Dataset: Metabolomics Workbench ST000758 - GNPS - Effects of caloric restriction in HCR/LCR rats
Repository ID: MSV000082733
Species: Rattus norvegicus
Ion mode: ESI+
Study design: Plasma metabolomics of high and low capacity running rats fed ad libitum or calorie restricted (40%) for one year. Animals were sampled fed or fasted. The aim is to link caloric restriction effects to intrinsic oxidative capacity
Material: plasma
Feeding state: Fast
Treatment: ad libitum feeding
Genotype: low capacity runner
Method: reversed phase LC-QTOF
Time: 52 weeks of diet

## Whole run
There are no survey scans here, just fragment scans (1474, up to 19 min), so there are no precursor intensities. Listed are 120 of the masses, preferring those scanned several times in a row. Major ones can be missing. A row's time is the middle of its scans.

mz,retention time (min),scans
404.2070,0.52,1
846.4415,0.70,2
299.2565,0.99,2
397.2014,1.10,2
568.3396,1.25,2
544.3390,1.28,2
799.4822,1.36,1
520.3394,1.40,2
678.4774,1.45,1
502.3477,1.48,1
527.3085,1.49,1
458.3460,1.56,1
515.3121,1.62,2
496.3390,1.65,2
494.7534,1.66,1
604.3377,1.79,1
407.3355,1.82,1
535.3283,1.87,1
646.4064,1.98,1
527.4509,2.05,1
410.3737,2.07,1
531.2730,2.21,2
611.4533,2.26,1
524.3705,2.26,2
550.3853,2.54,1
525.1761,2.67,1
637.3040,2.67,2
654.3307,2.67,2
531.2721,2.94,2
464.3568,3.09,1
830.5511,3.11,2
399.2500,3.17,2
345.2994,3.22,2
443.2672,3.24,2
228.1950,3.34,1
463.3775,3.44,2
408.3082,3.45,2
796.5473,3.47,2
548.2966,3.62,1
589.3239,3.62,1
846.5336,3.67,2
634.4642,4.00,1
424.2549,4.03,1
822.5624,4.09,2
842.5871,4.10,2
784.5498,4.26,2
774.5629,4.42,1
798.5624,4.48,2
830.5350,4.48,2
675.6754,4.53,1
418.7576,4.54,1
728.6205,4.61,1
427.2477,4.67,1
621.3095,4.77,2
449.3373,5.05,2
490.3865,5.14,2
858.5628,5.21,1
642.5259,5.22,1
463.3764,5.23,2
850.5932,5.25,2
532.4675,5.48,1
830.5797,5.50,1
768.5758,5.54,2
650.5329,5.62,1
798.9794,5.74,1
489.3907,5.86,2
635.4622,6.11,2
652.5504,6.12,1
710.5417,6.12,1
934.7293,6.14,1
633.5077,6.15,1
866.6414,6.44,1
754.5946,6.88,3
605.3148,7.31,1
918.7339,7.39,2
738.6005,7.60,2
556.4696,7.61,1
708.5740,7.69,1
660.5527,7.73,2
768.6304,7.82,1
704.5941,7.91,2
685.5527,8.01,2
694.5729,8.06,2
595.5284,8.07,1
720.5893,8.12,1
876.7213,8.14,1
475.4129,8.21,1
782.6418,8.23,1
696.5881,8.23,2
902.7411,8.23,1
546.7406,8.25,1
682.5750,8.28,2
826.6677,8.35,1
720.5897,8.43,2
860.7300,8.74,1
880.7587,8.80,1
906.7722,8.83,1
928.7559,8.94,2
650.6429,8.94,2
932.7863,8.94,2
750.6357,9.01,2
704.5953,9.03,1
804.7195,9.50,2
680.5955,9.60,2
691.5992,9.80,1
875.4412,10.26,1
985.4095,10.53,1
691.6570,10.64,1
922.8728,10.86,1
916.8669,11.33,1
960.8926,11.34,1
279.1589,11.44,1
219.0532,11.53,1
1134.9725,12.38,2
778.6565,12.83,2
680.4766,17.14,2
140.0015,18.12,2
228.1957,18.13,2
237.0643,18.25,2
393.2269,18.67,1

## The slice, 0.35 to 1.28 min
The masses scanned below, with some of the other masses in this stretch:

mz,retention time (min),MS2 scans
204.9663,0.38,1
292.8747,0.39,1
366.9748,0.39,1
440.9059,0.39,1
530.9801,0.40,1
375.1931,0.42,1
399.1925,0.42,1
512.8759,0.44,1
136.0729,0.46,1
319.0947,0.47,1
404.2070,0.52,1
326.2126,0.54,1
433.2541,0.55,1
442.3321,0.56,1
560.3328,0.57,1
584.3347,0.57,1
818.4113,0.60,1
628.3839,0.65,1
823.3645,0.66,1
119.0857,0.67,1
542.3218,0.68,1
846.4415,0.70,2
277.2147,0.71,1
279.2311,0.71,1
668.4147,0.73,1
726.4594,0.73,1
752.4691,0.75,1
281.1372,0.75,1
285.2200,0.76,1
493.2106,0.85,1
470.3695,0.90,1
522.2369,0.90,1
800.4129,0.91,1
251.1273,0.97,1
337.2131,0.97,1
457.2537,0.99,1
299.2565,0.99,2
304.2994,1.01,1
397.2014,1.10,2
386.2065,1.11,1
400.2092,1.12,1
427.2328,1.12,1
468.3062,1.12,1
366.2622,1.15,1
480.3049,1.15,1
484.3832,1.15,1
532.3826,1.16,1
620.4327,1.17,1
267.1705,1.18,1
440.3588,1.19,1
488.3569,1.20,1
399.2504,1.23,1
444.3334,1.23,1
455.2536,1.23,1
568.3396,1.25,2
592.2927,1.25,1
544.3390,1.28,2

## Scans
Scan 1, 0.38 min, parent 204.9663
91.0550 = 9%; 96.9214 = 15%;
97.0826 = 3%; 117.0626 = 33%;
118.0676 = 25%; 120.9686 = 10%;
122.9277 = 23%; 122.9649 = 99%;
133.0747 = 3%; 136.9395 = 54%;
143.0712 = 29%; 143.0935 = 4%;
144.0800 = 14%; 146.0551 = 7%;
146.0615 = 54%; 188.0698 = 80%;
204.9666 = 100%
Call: No formula scored well. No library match.

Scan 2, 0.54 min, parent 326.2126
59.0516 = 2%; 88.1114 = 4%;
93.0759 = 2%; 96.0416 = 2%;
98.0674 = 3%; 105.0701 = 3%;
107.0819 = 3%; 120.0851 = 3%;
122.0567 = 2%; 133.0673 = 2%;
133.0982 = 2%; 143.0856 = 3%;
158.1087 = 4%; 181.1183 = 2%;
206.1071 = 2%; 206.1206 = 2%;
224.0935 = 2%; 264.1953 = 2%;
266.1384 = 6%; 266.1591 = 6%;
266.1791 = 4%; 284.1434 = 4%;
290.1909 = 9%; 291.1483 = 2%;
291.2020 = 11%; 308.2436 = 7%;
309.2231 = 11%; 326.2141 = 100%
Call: By mass alone: 143.0856 C11H11+, 105.0701 C8H9+, 88.1114 C5H14N+. No formula scored well. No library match.

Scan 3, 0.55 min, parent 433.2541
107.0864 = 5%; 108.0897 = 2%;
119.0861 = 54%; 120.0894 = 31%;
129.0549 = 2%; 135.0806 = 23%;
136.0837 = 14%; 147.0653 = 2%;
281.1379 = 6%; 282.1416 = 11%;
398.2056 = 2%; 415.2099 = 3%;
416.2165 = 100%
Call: By mass alone: 119.0861 C9H11+. Formula candidates: C20H37N2O8+ 0.11. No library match.

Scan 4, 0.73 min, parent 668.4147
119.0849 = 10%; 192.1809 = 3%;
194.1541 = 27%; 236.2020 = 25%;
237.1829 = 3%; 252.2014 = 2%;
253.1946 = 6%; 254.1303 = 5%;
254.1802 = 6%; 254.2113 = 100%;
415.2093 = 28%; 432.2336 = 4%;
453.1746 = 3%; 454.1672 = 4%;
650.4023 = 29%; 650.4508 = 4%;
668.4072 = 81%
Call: By mass alone: 119.0849 C9H11+. Formula candidates: C32H63NO11P+ 0.26. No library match.

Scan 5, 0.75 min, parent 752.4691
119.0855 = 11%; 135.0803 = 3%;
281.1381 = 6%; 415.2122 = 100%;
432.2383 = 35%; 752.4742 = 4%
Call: By mass alone: 119.0855 C9H11+. Formula candidates: C37H71NO12P+ 0.38. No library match.

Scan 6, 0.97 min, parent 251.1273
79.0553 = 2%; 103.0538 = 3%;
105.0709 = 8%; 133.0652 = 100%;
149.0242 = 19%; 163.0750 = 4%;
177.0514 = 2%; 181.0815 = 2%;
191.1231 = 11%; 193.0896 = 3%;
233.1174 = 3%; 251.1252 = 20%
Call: Best ion formula, uncertain: C14H19O4+. Likely class: Benzene and substituted derivatives.
Peak formulas, by exact mass: 105.0709 C8H9+ | 133.0652 C9H9O+ | 149.0242 C8H5O3+ | 251.1252 C14H19O4+ precursor

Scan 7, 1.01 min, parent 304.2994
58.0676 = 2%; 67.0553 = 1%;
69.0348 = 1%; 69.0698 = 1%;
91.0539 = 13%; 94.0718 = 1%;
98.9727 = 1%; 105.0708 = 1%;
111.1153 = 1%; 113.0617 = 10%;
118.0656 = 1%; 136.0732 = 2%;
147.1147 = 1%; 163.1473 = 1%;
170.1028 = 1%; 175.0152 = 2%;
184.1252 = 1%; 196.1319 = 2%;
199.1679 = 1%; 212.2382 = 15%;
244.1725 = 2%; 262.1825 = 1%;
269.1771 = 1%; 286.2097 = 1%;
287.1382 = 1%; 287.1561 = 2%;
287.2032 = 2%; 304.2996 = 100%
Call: Composition C21H38N+; not identified further. Likely class: Benzene and substituted derivatives.
Peak formulas, by exact mass: 67.0553 C5H7+ | 69.0698 C5H9+ | 91.0539 C7H7+ | 105.0708 C8H9+ | 163.1473 C12H19+ | 212.2382 C14H30N+ (loss of C7H8) | 304.2996 C21H38N+ precursor

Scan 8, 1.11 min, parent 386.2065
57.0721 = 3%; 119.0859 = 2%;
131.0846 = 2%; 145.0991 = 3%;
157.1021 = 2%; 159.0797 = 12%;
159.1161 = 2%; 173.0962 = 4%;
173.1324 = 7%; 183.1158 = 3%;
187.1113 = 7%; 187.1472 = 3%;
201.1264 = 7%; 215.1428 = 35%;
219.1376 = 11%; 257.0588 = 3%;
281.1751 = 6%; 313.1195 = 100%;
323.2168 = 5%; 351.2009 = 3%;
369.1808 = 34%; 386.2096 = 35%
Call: Formula only (level 4): ion C21H28N3O4+; adduct uncertain.
Peak formulas, by exact mass: 173.1324 C13H17+ | 187.1113 C13H15O+ | 215.1428 C15H19O+ | 219.1376 C14H19O2+ | 281.1751 C16H25O4+ | 313.1195 C17H17N2O4+ (loss of C4H11N) | 369.1808 C21H25N2O4+ (loss of NH3) | 386.2096 C21H28N3O4+ precursor

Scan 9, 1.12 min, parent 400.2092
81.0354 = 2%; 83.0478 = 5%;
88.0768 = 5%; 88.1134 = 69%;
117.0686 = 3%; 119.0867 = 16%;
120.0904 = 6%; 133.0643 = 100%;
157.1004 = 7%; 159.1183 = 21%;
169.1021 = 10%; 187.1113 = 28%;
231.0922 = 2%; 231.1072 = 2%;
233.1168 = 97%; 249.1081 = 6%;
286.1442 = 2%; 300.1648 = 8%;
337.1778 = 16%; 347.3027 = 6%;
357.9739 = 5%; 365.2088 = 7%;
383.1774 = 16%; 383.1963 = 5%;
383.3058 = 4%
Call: Best ion formula, uncertain: C23H30NO5+. A better scan would help confirm this.
Peak formulas, by exact mass: 133.0643 C9H9O+ | 157.1004 C12H13+ | 169.1021 C13H13+ | 187.1113 C13H15O+ | 233.1168 C14H17O3+

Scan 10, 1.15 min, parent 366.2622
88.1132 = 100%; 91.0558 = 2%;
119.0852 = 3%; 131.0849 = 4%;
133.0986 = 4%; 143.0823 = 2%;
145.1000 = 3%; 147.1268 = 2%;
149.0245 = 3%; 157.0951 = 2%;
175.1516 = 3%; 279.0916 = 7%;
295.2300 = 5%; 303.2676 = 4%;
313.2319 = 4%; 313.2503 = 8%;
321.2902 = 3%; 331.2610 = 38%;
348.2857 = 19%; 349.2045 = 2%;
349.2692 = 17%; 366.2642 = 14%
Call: Best ion formula, uncertain: C21H36NO4+. A better scan would help confirm this.

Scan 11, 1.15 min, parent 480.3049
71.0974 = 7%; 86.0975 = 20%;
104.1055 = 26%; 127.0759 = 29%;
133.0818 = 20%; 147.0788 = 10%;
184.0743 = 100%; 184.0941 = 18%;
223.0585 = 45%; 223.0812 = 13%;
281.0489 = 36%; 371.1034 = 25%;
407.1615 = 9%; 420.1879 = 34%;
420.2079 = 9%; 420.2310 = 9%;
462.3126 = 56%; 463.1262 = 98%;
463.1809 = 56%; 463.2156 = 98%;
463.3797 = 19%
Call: Composition C23H47NO7P+; not identified further. A better scan would help confirm this.

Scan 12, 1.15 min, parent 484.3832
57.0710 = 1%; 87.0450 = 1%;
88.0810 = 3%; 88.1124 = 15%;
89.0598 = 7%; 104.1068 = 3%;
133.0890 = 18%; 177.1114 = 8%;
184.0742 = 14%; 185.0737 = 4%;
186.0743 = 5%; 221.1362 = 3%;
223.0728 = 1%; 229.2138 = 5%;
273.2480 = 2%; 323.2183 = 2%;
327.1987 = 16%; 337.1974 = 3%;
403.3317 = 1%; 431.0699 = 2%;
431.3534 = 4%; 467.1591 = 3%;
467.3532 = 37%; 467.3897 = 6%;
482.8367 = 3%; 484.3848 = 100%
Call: By mass alone: 104.1068 C5H14NO+, 89.0598 C4H9O2+, 88.1124 C5H14N+. Possible markers: 89.0598 (polyethylene glycol unit). No formula scored well. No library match.

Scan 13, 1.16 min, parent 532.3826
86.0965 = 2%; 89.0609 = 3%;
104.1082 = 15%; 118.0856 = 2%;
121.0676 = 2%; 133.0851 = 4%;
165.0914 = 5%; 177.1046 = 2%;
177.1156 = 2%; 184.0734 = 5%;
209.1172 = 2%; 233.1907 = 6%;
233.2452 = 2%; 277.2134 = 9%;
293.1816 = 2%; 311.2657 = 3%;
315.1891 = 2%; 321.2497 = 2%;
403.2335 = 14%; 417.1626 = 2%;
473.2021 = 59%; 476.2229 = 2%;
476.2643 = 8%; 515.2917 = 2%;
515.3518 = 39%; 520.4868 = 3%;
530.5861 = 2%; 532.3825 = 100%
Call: Composition C28H54NO8+; not identified further. A better scan would help confirm this.

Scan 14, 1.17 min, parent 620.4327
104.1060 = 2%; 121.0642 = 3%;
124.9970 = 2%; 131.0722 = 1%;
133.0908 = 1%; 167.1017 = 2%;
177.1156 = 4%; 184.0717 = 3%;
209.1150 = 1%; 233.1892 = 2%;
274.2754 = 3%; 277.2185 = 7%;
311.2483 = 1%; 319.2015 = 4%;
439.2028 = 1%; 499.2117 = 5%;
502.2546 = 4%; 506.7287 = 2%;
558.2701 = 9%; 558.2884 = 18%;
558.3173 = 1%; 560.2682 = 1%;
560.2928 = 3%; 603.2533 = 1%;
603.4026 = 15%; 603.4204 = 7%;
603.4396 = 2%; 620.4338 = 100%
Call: Best ion formula, uncertain: C32H62NO10+. A better scan would help confirm this.

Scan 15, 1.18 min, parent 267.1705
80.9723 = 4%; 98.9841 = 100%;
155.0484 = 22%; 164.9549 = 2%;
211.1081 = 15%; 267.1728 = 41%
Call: Losses from the precursor: C4H8 to 211.1081. Formula candidates: C12H28O4P+ 0.12. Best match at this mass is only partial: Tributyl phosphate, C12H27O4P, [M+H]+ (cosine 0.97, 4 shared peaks).

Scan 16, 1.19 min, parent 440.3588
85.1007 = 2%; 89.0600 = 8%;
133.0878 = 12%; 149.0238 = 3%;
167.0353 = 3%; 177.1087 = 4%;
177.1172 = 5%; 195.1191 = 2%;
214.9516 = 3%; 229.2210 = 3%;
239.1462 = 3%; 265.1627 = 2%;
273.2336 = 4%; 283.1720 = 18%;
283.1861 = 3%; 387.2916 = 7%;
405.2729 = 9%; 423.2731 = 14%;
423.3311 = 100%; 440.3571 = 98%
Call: Likely formula C22H46O7 ([M+NH4]+, ion C22H50NO7+). Likely class: Organooxygen compounds. A better scan would help confirm this.
Ranked candidates for C22H46O7 [M+NH4]+: 39% CCCCCCCCCCOCCOCCOCCOCCOCCOCCO | 4% CC(C)CCCCCCCOCCOCCOCCOCCOCCOCCO | 3% CCC(C)CCCCCCOCCOCCOCCOCCOCCOCCO (in silico) | 54% not listed
Peak formulas, by exact mass: 89.0600 C4H9O2+ | 423.3311 C22H47O7+ (loss of NH3) | 440.3571 C22H50NO7+ precursor

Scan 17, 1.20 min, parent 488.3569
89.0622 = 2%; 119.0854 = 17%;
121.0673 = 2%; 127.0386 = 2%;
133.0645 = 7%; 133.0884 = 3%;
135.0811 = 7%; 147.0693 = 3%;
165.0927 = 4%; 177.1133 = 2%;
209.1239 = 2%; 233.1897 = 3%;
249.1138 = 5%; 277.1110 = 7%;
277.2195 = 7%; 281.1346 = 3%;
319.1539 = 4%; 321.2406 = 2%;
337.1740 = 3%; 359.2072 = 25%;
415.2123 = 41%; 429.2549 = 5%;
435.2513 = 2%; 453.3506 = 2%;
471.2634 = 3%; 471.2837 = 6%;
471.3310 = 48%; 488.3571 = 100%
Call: [M+NH4]+ of C26H46O7, probably CC(C)(C)CC(C)(C)c1ccc(OCCOCCOCCOCCOCCOCCO)cc1. Likely class: Benzene and substituted derivatives.
Ranked candidates for C26H46O7 [M+NH4]+: 75% CC(C)(C)CC(C)(C)c1ccc(OCCOCCOCCOCCOCCOCCO)cc1 | 25% not listed
Peak formulas, by exact mass: 119.0854 C9H11+ | 133.0645 C9H9O+ | 135.0811 C9H11O+ | 233.1897 C16H25O+ (piece *CCOc1ccc(C(C)(C)CC(C)(C)C)cc1) | 249.1138 C14H17O4+ | 359.2072 C18H31O7+ (piece *c1ccc(OCCOCCOCCOCCOCCOCCO)cc1) | 471.3310 C26H47O7+ (loss of NH3) | 488.3571 C26H50NO7+ precursor

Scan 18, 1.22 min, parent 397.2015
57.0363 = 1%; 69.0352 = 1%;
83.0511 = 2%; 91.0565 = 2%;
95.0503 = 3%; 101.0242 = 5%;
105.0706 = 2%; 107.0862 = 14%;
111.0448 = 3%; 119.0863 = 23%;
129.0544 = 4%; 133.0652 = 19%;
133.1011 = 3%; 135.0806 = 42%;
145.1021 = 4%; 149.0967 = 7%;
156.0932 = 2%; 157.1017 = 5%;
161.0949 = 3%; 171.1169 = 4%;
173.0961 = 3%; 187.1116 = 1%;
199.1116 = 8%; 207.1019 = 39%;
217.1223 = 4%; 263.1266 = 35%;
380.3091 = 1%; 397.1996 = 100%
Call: Best ion formula, uncertain: C24H29O5+.
Ranked candidates for C24H30O6 [M+H-H2O]+: 10% Dimethyldibenzylidene sorbitol, Cc1ccc(C2OC3COC(c4ccc(C)c(C)c4)OC3C(C(O)CO)O2)cc1C | 3% Cc1cc(C)cc(C2OC3COC(c4cc(C)cc(C)c4)OC3C(C(O)CO)O2)c1 | 87% not listed
Peak formulas, by exact mass: 101.0242 C4H5O3+ | 105.0706 C8H9+ | 107.0862 C8H11+ | 111.0448 C6H7O2+ | 119.0863 C9H11+ | 129.0544 C6H9O3+ | 133.0652 C9H9O+ | 133.1011 C10H13+ | 135.0806 C9H11O+ | 145.1021 C11H13+ | 149.0967 C10H13O+ | 157.1017 C12H13+ | 171.1169 C13H15+ | 173.0961 C12H13O+ | 199.1116 C14H15O+ | 207.1019 C12H15O3+ | 217.1223 C14H17O2+ | 263.1266 C15H19O4+ | 397.1996 C24H29O5+ precursor

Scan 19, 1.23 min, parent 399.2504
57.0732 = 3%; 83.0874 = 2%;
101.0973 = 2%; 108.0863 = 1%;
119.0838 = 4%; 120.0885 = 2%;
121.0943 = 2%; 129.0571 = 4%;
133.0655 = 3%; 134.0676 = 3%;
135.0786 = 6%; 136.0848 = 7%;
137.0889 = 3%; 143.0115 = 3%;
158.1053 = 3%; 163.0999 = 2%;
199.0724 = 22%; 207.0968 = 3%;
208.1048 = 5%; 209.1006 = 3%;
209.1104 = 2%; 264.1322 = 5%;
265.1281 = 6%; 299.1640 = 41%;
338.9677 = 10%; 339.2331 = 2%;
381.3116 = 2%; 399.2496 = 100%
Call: Best ion formula, uncertain: C18H40O7P+.

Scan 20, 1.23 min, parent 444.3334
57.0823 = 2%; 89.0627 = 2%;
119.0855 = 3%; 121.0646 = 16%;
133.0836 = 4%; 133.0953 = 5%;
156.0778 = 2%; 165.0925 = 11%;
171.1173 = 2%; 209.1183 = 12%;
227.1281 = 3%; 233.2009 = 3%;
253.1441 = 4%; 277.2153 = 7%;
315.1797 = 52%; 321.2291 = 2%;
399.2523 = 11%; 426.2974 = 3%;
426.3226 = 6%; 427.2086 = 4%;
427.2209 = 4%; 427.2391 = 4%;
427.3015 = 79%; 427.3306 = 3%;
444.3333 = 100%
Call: Best ion formula, uncertain: C24H46NO6+. A better scan would help confirm this.

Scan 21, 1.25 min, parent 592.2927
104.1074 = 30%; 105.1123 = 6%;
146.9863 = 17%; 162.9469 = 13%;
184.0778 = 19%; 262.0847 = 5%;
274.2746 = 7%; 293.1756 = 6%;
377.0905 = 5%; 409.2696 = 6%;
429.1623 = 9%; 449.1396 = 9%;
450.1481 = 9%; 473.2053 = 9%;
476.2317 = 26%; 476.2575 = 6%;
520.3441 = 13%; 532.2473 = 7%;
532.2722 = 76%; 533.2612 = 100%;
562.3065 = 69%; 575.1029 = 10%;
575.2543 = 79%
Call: Losses from the precursor: C2H4O2 to 532.2722. By mass alone: 104.1074 C5H14NO+. Possible markers: 104.1074 (choline). No formula scored well. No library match.

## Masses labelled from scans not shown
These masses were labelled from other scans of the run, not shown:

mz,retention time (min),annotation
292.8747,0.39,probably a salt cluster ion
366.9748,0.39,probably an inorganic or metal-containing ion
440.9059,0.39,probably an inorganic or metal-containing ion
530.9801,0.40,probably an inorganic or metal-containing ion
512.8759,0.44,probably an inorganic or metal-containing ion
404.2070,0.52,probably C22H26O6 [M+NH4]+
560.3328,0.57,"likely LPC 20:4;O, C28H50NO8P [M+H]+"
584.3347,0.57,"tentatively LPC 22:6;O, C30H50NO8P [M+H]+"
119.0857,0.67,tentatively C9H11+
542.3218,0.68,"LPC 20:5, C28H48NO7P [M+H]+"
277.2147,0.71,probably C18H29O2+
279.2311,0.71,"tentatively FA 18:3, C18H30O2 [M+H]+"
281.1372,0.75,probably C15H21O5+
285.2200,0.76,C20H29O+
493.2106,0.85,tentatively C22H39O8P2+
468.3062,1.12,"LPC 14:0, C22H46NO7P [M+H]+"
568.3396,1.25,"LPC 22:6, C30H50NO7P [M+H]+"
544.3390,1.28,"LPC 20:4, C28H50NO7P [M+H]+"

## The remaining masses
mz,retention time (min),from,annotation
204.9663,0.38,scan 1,unlabelled
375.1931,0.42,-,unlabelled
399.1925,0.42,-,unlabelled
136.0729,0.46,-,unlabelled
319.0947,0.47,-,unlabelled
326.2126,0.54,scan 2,unlabelled
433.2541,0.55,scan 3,unlabelled
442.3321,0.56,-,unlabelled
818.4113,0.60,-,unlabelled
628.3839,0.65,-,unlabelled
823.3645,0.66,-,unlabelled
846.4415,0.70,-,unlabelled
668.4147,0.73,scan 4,unlabelled
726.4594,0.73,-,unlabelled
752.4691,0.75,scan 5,unlabelled
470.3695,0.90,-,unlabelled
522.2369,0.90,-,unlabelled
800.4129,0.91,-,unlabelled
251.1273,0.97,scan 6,tentatively C14H19O4+
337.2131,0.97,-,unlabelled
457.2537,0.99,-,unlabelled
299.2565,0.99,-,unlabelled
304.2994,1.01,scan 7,C21H38N+
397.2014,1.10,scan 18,tentatively C24H29O5+
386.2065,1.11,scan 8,C21H28N3O4+
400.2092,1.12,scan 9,tentatively C23H30NO5+
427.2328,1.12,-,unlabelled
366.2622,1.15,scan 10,tentatively C21H36NO4+
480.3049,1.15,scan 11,probably C23H47NO7P+
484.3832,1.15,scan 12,unlabelled
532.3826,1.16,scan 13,probably C28H54NO8+
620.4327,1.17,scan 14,tentatively C32H62NO10+
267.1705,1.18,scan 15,unlabelled
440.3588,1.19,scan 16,probably C22H46O7 [M+NH4]+
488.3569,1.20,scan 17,"likely CC(C)(C)CC(C)(C)c1ccc(OCCOCCOCCOCCOCCOCCO)cc1, C26H46O7 [M+NH4]+, usually a lab contaminant"
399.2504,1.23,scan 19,tentatively C18H40O7P+
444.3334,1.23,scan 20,tentatively C24H46NO6+
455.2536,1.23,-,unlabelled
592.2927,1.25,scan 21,unlabelled